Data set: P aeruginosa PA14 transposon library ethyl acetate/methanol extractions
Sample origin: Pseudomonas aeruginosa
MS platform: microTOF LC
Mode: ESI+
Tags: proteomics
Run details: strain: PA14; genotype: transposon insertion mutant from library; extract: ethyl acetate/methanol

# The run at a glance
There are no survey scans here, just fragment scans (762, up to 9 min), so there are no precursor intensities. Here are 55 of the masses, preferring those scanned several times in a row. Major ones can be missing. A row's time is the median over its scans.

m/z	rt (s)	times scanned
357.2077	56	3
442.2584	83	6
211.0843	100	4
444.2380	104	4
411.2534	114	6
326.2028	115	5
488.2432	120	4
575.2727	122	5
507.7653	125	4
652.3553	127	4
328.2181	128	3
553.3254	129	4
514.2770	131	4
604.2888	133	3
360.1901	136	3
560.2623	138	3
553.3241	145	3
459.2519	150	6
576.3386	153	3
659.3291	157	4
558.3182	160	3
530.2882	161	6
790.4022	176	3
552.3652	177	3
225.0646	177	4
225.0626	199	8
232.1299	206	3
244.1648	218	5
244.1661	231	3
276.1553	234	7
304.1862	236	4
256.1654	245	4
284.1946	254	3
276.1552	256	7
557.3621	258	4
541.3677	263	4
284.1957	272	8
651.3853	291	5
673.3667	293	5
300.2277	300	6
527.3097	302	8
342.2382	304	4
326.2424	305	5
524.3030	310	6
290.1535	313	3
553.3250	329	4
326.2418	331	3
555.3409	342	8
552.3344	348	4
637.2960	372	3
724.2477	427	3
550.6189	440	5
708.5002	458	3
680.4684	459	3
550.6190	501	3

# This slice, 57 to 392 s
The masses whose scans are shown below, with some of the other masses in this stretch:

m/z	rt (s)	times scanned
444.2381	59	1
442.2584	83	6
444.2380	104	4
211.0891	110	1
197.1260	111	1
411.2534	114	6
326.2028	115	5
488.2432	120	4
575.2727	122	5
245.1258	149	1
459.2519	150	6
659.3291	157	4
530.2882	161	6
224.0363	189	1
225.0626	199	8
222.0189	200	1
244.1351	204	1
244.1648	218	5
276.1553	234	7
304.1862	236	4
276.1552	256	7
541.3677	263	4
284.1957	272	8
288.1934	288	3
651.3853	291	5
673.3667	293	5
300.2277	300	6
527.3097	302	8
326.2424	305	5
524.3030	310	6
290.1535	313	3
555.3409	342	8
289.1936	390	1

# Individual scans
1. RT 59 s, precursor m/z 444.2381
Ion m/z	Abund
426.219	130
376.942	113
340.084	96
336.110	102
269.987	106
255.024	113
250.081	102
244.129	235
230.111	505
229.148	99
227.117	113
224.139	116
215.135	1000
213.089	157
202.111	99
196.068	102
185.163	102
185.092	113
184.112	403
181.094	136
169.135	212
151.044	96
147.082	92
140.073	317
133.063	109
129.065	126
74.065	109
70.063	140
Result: Ion formula probably C25H34NO6+. This spectrum alone may not be enough to confirm it. Much of the strong signal is not assigned to this ion.

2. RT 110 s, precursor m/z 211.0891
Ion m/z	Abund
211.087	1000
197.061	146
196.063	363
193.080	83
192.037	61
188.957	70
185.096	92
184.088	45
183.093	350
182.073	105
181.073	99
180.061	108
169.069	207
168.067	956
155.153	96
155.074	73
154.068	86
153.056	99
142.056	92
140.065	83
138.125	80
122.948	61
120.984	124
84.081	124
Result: Mass differences fit CO to 183.093. [M+H]+ of C13H10N2O; best candidate, uncertain: Pyocyanin, C[n+]1c2ccccc2nc2c([O-])cccc21.
Structure candidates, most likely first: Pyocyanin, C[n+]1c2ccccc2nc2c([O-])cccc21 as [M+H]+ 0.57; C[n+]1c2ccccc2nc2cc(O)ccc21 as [M]+ 0.08; not listed 0.35

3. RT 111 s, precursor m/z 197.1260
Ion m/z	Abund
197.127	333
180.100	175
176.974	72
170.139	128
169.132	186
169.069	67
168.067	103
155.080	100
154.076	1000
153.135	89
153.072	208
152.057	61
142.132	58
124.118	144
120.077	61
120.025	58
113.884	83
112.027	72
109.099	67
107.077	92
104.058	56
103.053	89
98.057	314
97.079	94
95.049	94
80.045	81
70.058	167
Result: Mass differences fit NH3 to 180.100, CO to 169.132. Ion formula probably C5H17N4O4+. May be an in-source fragment. Much of the strong signal is not assigned to this ion.

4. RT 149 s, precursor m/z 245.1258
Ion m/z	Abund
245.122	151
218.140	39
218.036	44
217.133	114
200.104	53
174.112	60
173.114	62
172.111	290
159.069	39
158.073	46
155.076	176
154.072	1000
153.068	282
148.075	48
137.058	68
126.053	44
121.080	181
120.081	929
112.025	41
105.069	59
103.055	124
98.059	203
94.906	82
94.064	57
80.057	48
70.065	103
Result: Likely cyclo(L-Phe-D-Pro), O=C1NC(Cc2ccccc2)C(=O)N2CCCC12 or a close isomer (C14H16N2O2, [M+H]+). Likely class: Carboxylic acids and derivatives.

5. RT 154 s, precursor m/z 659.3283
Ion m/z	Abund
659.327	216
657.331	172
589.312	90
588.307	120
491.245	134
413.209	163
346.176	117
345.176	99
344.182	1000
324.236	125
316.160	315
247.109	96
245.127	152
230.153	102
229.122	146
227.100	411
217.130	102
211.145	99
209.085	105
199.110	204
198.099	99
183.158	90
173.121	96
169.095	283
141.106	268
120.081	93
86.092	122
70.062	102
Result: Ion formula probably C28H47N6O12+. This spectrum alone may not be enough to confirm it.

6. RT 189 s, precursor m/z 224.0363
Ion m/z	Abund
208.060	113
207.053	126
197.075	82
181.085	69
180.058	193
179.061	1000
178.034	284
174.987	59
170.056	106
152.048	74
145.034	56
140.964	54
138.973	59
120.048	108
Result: Ion formula probably C10H10NO3S+. Much of the strong signal is not assigned to this ion.

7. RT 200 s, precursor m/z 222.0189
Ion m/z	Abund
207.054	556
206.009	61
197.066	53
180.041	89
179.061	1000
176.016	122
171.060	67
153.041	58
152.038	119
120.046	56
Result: Reads as metal adduct ion.

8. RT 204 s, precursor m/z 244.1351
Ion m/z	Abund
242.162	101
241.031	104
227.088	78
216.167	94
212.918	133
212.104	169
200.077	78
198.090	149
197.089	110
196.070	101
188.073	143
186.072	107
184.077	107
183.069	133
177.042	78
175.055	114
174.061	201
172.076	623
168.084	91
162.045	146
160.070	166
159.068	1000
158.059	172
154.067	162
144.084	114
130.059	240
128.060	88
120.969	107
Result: Mass differences fit C4H8 to 188.073. Ion formula probably C15H18NO2+.

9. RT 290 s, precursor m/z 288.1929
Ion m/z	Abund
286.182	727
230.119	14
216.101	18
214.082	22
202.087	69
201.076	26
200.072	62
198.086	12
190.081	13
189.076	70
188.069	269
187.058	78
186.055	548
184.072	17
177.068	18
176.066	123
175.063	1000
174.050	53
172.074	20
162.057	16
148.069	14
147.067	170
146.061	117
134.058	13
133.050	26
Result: Ion formula probably C18H26NO2+.

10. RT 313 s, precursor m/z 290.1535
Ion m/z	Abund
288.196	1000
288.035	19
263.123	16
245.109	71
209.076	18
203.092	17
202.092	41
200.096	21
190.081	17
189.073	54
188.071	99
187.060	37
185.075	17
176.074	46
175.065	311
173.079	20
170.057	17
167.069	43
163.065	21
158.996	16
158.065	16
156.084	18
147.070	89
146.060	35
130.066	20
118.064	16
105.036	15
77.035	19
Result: Likely calcium adduct ion: CaC13H29NOCl+.

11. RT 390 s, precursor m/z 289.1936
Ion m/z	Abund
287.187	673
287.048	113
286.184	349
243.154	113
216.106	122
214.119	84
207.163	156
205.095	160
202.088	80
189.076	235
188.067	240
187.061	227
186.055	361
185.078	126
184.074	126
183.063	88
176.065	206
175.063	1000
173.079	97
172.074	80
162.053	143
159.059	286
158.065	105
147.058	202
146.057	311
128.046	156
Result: Ion formula probably C17H25N2O2+. This scan alone may not settle the call.

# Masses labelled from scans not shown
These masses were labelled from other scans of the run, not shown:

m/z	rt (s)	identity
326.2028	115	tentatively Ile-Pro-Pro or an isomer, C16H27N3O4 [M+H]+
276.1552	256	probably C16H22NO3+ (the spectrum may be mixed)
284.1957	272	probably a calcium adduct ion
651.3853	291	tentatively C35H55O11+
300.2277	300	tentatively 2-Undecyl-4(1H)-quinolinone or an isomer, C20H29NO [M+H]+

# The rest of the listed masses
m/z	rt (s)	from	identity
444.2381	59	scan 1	tentatively C25H34NO6+ (the spectrum may be mixed)
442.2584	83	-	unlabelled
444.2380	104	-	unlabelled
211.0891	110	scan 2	tentatively Pyocyanin, C13H10N2O [M+H]+
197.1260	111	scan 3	tentatively C5H17N4O4+ (the spectrum may be mixed)
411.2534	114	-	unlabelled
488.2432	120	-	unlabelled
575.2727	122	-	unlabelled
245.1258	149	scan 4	likely cyclo(L-Phe-D-Pro) or an isomer, C14H16N2O2 [M+H]+
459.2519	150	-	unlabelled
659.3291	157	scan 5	tentatively C28H47N6O12+
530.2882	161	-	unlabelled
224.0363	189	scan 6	tentatively C10H10NO3S+ (the spectrum may be mixed)
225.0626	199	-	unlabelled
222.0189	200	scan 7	probably a metal adduct ion
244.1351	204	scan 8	tentatively C15H18NO2+
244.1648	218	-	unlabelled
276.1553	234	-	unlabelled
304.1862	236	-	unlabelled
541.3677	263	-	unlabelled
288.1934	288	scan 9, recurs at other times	tentatively C18H26NO2+ (perhaps background, or a peak's tail)
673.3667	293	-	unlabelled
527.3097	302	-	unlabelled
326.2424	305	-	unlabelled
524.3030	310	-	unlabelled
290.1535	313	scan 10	probably a calcium adduct ion
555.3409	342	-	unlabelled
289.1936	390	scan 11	tentatively C17H25N2O2+